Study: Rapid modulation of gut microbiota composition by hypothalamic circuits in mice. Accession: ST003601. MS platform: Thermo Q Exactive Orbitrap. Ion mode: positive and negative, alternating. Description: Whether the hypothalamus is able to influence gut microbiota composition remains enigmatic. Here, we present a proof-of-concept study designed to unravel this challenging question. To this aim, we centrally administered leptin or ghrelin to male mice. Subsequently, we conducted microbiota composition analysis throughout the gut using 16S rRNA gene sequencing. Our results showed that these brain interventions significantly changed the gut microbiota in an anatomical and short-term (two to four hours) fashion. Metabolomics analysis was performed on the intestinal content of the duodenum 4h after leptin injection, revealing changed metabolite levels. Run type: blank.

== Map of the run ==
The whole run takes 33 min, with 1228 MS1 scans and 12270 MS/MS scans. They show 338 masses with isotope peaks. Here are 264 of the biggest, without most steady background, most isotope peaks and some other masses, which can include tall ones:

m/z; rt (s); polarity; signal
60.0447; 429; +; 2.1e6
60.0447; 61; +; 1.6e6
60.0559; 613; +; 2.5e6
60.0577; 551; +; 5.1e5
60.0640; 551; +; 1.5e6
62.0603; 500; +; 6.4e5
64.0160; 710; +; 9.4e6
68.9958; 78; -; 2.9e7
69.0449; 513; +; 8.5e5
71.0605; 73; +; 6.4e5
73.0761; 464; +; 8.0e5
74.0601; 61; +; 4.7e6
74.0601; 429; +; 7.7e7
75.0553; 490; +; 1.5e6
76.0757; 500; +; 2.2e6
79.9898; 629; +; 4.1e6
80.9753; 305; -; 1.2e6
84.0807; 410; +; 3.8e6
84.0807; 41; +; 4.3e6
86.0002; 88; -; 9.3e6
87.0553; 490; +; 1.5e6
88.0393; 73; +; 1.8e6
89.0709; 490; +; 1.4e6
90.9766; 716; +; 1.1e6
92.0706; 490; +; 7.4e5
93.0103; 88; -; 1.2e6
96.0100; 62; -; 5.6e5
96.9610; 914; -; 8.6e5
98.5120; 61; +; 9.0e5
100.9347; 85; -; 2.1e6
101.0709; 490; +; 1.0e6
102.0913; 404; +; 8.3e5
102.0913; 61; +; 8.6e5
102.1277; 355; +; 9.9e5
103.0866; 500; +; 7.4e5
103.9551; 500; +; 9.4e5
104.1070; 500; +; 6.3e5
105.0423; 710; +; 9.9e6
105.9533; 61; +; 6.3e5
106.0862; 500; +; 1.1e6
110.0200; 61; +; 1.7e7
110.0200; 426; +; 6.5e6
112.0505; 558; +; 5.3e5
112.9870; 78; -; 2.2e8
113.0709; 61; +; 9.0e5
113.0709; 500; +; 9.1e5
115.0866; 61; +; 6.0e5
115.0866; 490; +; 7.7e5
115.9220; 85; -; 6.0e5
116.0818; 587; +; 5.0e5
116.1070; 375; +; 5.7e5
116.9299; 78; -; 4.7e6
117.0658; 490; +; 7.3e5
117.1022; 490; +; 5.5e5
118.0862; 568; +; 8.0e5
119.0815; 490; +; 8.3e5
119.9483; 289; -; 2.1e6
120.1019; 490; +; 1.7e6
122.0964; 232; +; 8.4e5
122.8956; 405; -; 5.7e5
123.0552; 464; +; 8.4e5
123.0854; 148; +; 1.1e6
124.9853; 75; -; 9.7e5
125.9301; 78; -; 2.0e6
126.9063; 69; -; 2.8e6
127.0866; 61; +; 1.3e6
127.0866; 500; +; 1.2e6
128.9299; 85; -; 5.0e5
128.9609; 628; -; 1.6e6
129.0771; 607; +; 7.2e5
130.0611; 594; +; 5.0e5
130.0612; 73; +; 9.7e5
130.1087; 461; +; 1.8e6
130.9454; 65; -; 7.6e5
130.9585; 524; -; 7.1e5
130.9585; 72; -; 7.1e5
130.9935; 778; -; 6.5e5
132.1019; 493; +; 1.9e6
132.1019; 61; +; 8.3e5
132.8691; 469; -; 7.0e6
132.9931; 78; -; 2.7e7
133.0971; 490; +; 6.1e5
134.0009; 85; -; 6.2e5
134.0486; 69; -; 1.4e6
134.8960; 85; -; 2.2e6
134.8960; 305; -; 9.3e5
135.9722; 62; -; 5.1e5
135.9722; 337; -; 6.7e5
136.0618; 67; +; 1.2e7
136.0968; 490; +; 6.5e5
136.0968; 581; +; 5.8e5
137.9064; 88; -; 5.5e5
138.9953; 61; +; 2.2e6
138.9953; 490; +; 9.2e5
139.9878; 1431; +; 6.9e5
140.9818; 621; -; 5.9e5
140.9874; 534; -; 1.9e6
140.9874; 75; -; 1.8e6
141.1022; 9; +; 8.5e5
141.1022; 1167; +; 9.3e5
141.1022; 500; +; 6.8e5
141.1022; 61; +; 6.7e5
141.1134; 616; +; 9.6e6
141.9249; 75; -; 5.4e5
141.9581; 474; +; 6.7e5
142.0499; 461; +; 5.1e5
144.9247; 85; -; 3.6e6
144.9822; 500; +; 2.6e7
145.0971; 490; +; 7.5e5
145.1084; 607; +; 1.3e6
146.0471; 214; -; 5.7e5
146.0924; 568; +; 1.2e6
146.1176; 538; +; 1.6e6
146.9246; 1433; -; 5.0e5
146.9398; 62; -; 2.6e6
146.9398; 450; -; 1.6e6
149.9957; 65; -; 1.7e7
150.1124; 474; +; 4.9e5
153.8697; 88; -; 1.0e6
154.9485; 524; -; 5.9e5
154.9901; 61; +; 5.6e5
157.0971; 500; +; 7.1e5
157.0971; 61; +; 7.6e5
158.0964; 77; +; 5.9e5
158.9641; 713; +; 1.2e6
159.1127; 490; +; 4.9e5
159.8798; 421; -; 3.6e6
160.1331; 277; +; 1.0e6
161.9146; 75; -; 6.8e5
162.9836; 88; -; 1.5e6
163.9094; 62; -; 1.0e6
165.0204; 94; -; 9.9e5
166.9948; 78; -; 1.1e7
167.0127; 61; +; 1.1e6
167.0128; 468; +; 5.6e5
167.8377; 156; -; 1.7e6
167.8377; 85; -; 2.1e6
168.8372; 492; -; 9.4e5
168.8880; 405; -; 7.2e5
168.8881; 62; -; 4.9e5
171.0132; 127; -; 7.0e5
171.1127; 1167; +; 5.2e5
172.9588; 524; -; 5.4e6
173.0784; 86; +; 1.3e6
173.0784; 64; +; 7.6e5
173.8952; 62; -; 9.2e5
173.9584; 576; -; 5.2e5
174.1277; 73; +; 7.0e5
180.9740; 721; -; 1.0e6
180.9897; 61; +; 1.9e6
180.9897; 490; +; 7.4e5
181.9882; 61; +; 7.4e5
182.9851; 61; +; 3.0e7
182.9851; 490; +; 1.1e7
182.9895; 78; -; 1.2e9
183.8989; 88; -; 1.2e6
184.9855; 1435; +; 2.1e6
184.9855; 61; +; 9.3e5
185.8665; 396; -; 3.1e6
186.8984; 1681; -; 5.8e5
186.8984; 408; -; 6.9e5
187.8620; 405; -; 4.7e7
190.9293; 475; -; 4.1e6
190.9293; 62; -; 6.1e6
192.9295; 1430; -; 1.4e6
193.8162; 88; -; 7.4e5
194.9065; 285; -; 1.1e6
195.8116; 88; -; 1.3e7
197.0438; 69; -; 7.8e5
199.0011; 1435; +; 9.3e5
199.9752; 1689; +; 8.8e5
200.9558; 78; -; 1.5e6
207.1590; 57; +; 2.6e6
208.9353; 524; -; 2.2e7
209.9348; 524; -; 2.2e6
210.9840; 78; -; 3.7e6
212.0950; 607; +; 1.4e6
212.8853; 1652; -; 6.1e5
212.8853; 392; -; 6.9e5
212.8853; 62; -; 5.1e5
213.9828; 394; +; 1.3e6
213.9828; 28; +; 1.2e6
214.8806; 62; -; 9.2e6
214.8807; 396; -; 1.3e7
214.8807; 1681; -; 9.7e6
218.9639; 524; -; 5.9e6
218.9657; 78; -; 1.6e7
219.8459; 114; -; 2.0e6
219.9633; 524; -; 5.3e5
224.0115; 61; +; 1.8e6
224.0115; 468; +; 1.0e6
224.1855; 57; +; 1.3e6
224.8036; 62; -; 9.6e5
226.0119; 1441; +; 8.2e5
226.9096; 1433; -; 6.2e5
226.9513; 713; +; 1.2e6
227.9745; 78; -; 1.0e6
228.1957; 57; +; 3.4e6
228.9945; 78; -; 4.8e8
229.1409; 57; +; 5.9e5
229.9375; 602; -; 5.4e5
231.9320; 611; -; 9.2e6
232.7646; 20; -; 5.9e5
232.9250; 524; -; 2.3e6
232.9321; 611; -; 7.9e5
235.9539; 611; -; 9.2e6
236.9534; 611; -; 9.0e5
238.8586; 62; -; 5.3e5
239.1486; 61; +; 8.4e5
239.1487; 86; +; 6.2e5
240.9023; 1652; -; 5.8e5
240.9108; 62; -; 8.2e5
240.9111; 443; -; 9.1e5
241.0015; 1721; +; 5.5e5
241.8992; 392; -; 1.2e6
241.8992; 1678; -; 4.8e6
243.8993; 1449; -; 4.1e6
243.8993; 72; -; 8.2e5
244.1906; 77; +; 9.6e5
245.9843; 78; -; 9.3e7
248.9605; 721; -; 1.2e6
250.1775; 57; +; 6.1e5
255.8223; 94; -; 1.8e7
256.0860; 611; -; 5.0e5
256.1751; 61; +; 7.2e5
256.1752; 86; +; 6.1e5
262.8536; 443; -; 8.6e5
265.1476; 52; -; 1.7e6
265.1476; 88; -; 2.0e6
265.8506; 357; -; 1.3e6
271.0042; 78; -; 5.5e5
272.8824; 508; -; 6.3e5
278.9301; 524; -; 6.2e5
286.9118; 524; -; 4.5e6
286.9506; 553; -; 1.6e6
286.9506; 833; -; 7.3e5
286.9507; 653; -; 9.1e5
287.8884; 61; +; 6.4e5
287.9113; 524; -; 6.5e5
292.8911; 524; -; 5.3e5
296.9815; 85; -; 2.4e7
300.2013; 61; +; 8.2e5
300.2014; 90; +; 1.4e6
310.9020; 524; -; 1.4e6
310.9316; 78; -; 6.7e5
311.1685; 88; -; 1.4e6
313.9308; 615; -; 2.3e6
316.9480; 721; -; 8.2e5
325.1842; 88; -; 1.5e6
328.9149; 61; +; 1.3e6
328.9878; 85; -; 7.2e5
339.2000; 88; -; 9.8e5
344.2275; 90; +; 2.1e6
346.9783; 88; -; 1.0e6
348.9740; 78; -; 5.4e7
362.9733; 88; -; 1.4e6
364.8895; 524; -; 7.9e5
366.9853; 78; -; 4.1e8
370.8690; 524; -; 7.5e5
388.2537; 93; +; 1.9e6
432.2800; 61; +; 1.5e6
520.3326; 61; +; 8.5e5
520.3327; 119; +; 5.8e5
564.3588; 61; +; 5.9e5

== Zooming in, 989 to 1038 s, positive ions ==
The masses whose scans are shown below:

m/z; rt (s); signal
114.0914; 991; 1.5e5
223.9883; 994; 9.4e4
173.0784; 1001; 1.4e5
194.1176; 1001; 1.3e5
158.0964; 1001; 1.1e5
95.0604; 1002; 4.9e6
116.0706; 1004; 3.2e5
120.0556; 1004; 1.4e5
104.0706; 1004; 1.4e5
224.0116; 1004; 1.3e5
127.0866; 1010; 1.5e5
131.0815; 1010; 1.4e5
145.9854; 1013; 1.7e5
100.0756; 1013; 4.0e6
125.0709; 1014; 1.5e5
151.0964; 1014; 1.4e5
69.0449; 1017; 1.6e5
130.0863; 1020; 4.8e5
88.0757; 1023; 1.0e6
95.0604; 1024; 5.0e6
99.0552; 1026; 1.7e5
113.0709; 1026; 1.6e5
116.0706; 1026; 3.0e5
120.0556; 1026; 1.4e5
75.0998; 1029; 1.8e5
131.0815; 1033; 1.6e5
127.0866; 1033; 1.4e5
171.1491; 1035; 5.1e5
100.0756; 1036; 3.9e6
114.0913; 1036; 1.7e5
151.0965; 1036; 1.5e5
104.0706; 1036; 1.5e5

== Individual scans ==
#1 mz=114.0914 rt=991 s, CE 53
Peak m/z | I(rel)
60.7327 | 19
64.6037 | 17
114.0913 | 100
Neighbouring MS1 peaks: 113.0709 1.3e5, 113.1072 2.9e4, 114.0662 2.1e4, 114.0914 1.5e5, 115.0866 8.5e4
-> Tentative composition C6H12NO+. This ion alone may not settle the call.

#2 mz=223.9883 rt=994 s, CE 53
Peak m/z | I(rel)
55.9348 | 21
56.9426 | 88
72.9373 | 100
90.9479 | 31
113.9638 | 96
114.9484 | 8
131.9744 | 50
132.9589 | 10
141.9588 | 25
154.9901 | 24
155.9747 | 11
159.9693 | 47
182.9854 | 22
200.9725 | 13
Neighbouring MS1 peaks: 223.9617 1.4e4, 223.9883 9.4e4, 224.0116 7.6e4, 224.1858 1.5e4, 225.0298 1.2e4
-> Likely inorganic or metal-containing ion. (p = 0.80) The spectrum may be mixed.

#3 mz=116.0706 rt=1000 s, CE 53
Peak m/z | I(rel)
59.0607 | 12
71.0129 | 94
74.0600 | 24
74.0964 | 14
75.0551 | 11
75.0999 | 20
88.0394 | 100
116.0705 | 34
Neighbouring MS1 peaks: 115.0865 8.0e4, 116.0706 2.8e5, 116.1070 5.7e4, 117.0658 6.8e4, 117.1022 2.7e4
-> Ion C5H10NO2+, likely [M+H]+ of C5H9NO2; structure open. (p = 0.89).
Peak formulas, by exact mass:
71.0129 C3H3O2+ (C2H7N lost)
74.0600 C3H8NO+ (C2H2O lost)
88.0394 C3H6NO2+ (C2H4 lost)
116.0705 C5H10NO2+ precursor
Possible structures for C5H9NO2 [M+H]+ (probability):
11% 3-ethoxyprop-2-enamide, CCOC=CC(N)=O
89% something else

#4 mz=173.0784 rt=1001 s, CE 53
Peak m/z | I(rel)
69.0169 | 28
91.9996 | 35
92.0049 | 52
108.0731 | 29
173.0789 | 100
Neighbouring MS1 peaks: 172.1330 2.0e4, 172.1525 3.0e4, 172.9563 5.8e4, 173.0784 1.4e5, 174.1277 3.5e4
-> Tentative composition C6H14NaO4+. This ion alone may not settle the call.

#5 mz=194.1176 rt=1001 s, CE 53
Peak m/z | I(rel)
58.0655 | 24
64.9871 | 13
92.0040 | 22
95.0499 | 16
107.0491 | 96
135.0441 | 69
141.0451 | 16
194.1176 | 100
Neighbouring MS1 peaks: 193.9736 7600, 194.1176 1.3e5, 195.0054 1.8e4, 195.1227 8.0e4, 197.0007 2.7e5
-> Neutral losses: C3H9N to 135.0441.

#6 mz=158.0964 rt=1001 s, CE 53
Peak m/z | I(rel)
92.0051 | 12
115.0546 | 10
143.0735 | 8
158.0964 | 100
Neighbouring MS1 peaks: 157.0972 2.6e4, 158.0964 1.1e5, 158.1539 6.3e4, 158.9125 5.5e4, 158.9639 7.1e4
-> Composition C11H12N+; not identified further. (p = 0.99).
Peak formulas, by exact mass:
115.0546 C9H7+ (C2H5N lost)
143.0735 C10H9N+•
158.0964 C11H12N+ precursor
Possible structures (probability):
5% Cc1ccc2ccccc2[n+]1C as [M]+
4% 2,6-Dimethylquinoline, Cc1ccc2nc(C)ccc2c1 as [M+H]+
3% 2,4-dimethylquinoline, Cc1cc(C)c2ccccc2n1 as [M+H]+
3% 2-methylnaphthalen-1-amine, Cc1ccc2ccccc2c1N as [M+H]+
85% something else

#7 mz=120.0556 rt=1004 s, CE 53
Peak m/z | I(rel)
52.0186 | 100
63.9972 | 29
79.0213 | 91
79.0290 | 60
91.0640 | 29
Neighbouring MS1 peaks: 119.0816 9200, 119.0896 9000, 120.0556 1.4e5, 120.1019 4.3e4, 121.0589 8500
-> Composition C6H6N3+; not identified further. (p = 0.98).
Peak formulas, by exact mass:
52.0186 C3H2N+ (C3H4N2 lost)
79.0290 C4H3N2+ (C2H3N lost)

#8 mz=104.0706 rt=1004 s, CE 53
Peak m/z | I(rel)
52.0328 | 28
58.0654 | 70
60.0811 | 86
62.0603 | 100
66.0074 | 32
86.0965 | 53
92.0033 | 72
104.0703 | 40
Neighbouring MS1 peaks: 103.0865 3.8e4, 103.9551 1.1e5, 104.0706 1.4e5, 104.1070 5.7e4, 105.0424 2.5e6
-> Composition C4H10NO2+; not identified further. (p = 1.00).
Peak formulas, by exact mass:
58.0654 C3H8N+ (CH2O2 lost)
60.0811 C3H10N+ (CO2 lost)
62.0603 C2H8NO+ (C2H2O lost)
104.0703 C4H10NO2+ precursor
Possible structures for C4H9NO2 [M+H]+ (probability):
27% N-Ethylglycine, CCNCC(=O)O
9% 1-[hydroxy(methyl)amino]propan-2-one, CC(=O)CN(C)O
7% 2-(dimethylamino)-2-hydroxyacetaldehyde, CN(C)C(O)C=O
57% something else

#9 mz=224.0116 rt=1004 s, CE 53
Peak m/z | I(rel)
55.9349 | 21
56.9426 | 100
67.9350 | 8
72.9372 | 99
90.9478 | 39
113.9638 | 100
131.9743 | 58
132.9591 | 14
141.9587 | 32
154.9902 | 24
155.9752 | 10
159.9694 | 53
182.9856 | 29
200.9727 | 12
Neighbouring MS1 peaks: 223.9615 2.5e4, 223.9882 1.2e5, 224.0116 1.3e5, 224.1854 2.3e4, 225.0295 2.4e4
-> Likely inorganic or metal-containing ion. (p = 0.80) The spectrum may be mixed.

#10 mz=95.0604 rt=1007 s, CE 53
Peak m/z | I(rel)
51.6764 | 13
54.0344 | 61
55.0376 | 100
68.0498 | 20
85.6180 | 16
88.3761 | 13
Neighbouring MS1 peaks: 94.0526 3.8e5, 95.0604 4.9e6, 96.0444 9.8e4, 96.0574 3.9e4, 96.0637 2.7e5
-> Composition C5H7N2+; not identified further. Some main peaks are unassigned, so the spectrum may be mixed.

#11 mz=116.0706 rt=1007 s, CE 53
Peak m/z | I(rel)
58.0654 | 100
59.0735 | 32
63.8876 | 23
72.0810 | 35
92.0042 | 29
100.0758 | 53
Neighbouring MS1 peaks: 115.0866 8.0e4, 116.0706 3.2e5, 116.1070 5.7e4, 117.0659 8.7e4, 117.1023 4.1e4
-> Composition C5H10NO2+; not identified further. (p = 0.99).
Peak formulas, by exact mass:
58.0654 C3H8N+ (C2H2O2 lost)
72.0810 C4H10N+ (CO2 lost)
Possible structures for C5H10NO2 [M]+ (probability):
8% C[N+](C)(C)C(=O)C=O (in silico)
3% C[N+](C)(C)C1OC1=O (in silico)
89% something else

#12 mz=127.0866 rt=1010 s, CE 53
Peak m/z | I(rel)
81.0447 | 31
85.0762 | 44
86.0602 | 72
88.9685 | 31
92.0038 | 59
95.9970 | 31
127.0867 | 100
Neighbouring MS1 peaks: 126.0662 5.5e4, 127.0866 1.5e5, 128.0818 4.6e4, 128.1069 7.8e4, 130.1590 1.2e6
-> Composition C6H11N2O+; not identified further. (p = 0.99).
Peak formulas, by exact mass:
81.0447 C4H5N2+ (C2H6O lost)
85.0762 C4H9N2+ (C2H2O lost)
86.0602 C4H8NO+ (C2H3N lost)
127.0867 C6H11N2O+ precursor

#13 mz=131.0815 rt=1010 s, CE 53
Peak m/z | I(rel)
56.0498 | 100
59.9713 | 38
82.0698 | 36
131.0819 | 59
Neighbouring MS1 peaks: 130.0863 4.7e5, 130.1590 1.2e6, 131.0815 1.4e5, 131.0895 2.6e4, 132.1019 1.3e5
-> Composition C5H11N2O2+; not identified further. (p = 0.98).
Peak formulas, by exact mass:
56.0498 C3H6N+ (C2H5NO2 lost)
131.0819 C5H11N2O2+ precursor

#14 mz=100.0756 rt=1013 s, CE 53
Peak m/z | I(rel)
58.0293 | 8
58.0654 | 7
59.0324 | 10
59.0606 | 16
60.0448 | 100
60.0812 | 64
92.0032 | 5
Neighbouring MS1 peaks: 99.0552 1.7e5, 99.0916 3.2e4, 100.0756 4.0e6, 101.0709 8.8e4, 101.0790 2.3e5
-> Composition C5H10NO+; not identified further. (p = 1.00).
Peak formulas, by exact mass:
58.0293 C2H4NO+ (C3H6 lost)
58.0654 C3H8N+ (C2H2O lost)
60.0448 C2H6NO+ (C3H4 lost)

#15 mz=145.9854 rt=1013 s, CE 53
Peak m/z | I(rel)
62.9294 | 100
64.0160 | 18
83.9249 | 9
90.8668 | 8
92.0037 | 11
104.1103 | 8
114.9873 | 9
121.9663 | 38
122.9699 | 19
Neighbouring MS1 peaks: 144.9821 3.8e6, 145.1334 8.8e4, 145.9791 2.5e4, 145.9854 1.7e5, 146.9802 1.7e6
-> Likely inorganic or metal-containing ion. (p = 0.80)

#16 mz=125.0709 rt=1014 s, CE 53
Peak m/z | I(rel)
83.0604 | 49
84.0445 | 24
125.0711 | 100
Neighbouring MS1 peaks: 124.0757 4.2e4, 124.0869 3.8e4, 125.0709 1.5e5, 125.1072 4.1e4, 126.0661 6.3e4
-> Composition C6H9N2O+; not identified further. (p = 0.99).
Peak formulas, by exact mass:
83.0604 C4H7N2+ (C2H2O lost)
84.0445 C4H6NO+ (C2H3N lost)
125.0711 C6H9N2O+ precursor

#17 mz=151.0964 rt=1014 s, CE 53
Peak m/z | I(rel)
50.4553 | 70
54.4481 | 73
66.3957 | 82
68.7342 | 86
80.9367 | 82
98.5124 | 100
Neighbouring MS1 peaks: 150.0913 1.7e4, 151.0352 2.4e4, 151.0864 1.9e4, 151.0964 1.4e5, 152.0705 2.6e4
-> Tentative composition C6H15O4+. This ion alone may not settle the call. Some main peaks are unassigned, so the spectrum may be mixed.

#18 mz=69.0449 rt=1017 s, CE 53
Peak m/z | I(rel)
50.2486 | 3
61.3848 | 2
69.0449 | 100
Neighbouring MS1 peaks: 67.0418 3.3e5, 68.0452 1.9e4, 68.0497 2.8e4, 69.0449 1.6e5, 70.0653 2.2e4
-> Tentative composition C3H5N2+. Possibly formed in the source.

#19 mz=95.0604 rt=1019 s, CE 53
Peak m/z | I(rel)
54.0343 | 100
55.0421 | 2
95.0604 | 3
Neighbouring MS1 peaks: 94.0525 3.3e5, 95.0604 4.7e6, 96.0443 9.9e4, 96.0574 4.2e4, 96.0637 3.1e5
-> Composition C5H7N2+; not identified further. (p = 1.00).
Peak formulas, by exact mass:
54.0343 C3H4N+ (C2H3N lost)
95.0604 C5H7N2+ precursor

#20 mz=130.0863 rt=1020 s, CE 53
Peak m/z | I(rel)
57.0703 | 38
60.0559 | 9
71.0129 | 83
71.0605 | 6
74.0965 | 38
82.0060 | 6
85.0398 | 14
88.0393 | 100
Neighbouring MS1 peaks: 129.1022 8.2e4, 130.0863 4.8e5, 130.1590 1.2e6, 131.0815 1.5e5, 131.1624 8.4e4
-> Ion C6H12NO2+, likely [M+H]+ of C6H11NO2; structure open. (p = 0.93).
Peak formulas, by exact mass:
57.0703 C4H9+ (C2H3NO2 lost)
71.0129 C3H3O2+ (C3H9N lost)
74.0965 C4H12N+ (C2O2 lost)
88.0393 C3H6NO2+ (C3H6 lost)
Possible structures for C6H11NO2 [M+H]+ (probability):
9% CC(C)NC(=O)C=CO (in silico)
3% 3-propoxyprop-2-enamide, CCCOC=CC(N)=O
3% 3-hydroxy-N-propylprop-2-enamide, CCCNC(=O)C=CO
85% something else

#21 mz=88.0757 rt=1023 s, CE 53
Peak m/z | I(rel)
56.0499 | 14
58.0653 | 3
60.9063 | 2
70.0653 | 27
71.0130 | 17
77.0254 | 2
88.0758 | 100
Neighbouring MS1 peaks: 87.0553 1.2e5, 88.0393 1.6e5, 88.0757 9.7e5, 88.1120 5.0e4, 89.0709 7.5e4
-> Ion C4H10NO+, likely [M+H]+ of C4H9NO; structure open. (p = 0.95).
Peak formulas, by exact mass:
56.0499 C3H6N+ (CH4O lost)
58.0653 C3H8N+ (CH2O lost)
70.0653 C4H8N+ (H2O lost)
88.0758 C4H10NO+ precursor
Possible structures for C4H9NO [M+H]+ (probability):
29% 2-(1-Aziridinyl)ethanol, OCCN1CC1
9% Morpholine, C1COCCN1
8% N-butan-2-ylidenehydroxylamine, CCC(C)=NO
8% butanal oxime, CCCC=NO
46% something else

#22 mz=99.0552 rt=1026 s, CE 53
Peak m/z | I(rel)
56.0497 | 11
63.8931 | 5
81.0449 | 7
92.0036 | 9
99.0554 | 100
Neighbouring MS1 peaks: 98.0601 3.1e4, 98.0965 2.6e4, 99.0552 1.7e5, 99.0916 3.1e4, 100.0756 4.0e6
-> Ion C4H7N2O+, likely [M+H]+ of C4H6N2O; structure open. (p = 0.74).
Peak formulas, by exact mass:
56.0497 C3H6N+ (HNCO lost)
81.0449 C4H5N2+ (H2O lost)
99.0554 C4H7N2O+ precursor

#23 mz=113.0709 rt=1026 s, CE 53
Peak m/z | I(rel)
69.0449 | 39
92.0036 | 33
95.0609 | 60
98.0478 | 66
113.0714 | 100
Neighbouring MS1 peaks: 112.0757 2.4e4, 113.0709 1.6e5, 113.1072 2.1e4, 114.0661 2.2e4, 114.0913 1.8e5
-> Composition C5H9N2O+; not identified further. (p = 0.99).
Peak formulas, by exact mass:
69.0449 C3H5N2+ (C2H4O lost)
95.0609 C5H7N2+ (H2O lost)
113.0714 C5H9N2O+ precursor

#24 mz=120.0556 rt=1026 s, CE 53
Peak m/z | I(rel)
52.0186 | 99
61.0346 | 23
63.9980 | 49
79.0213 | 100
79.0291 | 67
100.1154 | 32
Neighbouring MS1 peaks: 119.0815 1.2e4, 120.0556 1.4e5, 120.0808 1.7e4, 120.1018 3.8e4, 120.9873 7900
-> Composition C6H6N3+; not identified further. This scan alone may not settle the call.

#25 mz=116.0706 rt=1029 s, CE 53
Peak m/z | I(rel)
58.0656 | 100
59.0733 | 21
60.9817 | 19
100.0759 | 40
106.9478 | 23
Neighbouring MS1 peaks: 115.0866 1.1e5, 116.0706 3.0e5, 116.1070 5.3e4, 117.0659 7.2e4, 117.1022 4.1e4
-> Composition C5H10NO2+; not identified further. (p = 0.98).
Peak formulas, by exact mass:
58.0656 C3H8N+ (C2H2O2 lost)

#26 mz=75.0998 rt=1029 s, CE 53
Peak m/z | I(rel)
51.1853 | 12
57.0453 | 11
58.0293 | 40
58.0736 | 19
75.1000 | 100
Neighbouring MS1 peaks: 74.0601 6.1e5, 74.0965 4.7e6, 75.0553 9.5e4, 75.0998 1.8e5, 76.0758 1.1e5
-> Composition C4H12N+; not identified further. The selected precursor is its M+1 isotope peak.

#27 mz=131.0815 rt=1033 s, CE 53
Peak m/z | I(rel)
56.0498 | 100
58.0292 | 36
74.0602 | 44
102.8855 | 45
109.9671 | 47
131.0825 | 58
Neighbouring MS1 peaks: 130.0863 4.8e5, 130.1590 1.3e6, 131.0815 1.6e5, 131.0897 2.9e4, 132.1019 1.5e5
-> Ion C5H11N2O2+, likely [M+H]+ of C5H10N2O2; structure open. (p = 0.88).
Peak formulas, by exact mass:
56.0498 C3H6N+ (C2H5NO2 lost)
58.0292 C2H4NO+ (C3H7NO lost)
74.0602 C3H8NO+ (C2H3NO lost)
131.0825 C5H11N2O2+ precursor
Possible structures for C5H10N2O2 [M+H]+ (probability):
18% (propan-2-ylideneamino) N-methylcarbamate, CNC(=O)ON=C(C)C
82% something else

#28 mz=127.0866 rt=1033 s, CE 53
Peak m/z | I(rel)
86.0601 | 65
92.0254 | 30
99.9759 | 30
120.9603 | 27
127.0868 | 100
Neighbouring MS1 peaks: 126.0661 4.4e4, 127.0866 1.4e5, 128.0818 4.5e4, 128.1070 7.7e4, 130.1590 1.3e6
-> Composition C6H11N2O+; not identified further.

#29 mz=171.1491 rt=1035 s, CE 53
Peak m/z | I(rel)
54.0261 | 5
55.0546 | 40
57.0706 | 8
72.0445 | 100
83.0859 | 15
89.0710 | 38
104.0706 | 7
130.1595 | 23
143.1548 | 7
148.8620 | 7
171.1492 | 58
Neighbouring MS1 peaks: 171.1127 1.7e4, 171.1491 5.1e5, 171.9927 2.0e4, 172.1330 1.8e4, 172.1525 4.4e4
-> Ion C9H19N2O+, likely [M+H]+ of C9H18N2O; structure open. (p = 0.92).
Peak formulas, by exact mass:
55.0546 C4H7+
57.0706 C4H9+
72.0445 C3H6NO+ (C6H13N lost)
83.0859 C6H11+ (C3H8N2O lost)
89.0710 C3H9N2O+ (C6H10 lost)
143.1548 C8H19N2+ (CO lost)
171.1492 C9H19N2O+ precursor
Possible structures for C9H18N2O [M+H]+ (probability):
44% 3-Cyclohexyl-1,1-dimethylurea, CN(C)C(=O)NC1CCCCC1
56% something else

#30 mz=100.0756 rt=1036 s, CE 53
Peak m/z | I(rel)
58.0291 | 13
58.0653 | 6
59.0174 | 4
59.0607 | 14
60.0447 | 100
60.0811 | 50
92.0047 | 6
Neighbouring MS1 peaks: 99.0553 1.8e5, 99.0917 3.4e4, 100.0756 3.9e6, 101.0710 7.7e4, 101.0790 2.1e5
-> Composition C5H10NO+; not identified further. (p = 1.00).
Peak formulas, by exact mass:
58.0291 C2H4NO+ (C3H6 lost)
58.0653 C3H8N+ (C2H2O lost)
60.0447 C2H6NO+ (C3H4 lost)

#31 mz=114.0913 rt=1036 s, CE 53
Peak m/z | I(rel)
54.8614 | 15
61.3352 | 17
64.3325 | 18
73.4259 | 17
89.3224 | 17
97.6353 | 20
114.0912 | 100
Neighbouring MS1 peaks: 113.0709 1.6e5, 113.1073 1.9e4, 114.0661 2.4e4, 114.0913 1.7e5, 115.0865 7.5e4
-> Composition C6H12NO+; not identified further. This ion alone may not settle the call. Some main peaks are unassigned, so the spectrum may be mixed.

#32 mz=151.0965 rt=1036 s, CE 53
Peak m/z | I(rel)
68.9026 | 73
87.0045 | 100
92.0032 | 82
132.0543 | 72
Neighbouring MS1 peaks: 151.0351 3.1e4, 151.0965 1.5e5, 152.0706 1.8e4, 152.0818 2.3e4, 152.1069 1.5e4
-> Tentative composition C6H15O4+. Some main peaks are unassigned, so the spectrum may be mixed.

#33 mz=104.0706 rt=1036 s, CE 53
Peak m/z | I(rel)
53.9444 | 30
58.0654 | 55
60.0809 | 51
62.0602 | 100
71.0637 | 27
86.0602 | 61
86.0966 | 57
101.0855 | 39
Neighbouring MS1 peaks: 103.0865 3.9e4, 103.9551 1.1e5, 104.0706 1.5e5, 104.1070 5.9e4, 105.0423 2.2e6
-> Ion C4H10NO2+, likely [M+H]+ of C4H9NO2; structure open. This scan alone may not settle the call. (p = 0.83) The spectrum may be mixed.
Peak formulas, by exact mass:
58.0654 C3H8N+ (CH2O2 lost)
60.0809 C3H10N+ (CO2 lost)
62.0602 C2H8NO+ (C2H2O lost)
86.0602 C4H8NO+ (H2O lost)

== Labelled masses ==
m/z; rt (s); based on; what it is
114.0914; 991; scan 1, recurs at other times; tentatively C6H12NO+ (perhaps background, or a peak's tail)
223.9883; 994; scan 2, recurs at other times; probably an inorganic or metal-containing ion (perhaps background, or a peak's tail)
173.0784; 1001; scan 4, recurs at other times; tentatively C6H14NaO4+ (perhaps background, or a peak's tail)
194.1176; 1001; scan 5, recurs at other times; unknown (perhaps background, or a peak's tail)
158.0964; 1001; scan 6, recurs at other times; C11H12N+ (perhaps background, or a peak's tail)
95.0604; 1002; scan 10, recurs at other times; probably C5H7N2+ (the spectrum may be mixed) (perhaps background, or a peak's tail)
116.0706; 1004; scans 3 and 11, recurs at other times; probably C5H9NO2 [M+H]+ (perhaps background, or a peak's tail)
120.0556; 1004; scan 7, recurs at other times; C6H6N3+ (perhaps background, or a peak's tail)
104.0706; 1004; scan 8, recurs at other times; C4H10NO2+ (perhaps background, or a peak's tail)
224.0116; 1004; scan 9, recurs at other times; probably an inorganic or metal-containing ion (perhaps background, or a peak's tail)
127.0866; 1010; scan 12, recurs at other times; C6H11N2O+ (perhaps background, or a peak's tail)
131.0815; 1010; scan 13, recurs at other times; C5H11N2O2+ (perhaps background, or a peak's tail)
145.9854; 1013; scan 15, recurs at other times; probably an inorganic or metal-containing ion (perhaps background, or a peak's tail)
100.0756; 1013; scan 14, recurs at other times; C5H10NO+ (perhaps background, or a peak's tail)
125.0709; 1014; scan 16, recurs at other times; C6H9N2O+ (perhaps background, or a peak's tail)
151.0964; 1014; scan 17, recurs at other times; tentatively C6H15O4+ (the spectrum may be mixed) (perhaps background, or a peak's tail)
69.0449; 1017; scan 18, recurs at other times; tentatively C3H5N2+ (perhaps background, or a peak's tail)
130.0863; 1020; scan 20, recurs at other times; probably C6H11NO2 [M+H]+ (perhaps background, or a peak's tail)
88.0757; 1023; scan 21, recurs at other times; probably C4H9NO [M+H]+ (perhaps background, or a peak's tail)
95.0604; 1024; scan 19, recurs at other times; C5H7N2+ (perhaps background, or a peak's tail)
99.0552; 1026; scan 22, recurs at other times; probably C4H6N2O [M+H]+ (perhaps background, or a peak's tail)
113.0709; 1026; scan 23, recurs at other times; C5H9N2O+ (perhaps background, or a peak's tail)
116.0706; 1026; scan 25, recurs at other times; C5H10NO2+ (perhaps background, or a peak's tail)
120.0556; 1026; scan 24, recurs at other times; probably C6H6N3+ (perhaps background, or a peak's tail)
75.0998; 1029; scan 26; perhaps an isotope peak of C4H12N+
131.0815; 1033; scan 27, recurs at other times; probably C5H10N2O2 [M+H]+ (perhaps background, or a peak's tail)
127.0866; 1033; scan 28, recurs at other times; probably C6H11N2O+ (perhaps background, or a peak's tail)
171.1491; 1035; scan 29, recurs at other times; probably C9H18N2O [M+H]+ (perhaps background, or a peak's tail)
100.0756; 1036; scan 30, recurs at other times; C5H10NO+ (perhaps background, or a peak's tail)
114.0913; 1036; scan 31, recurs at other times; probably C6H12NO+ (the spectrum may be mixed) (perhaps background, or a peak's tail)
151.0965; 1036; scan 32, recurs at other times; tentatively C6H15O4+ (the spectrum may be mixed) (perhaps background, or a peak's tail)
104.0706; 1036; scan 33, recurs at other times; probably C4H9NO2 [M+H]+ (the spectrum may be mixed) (perhaps background, or a peak's tail)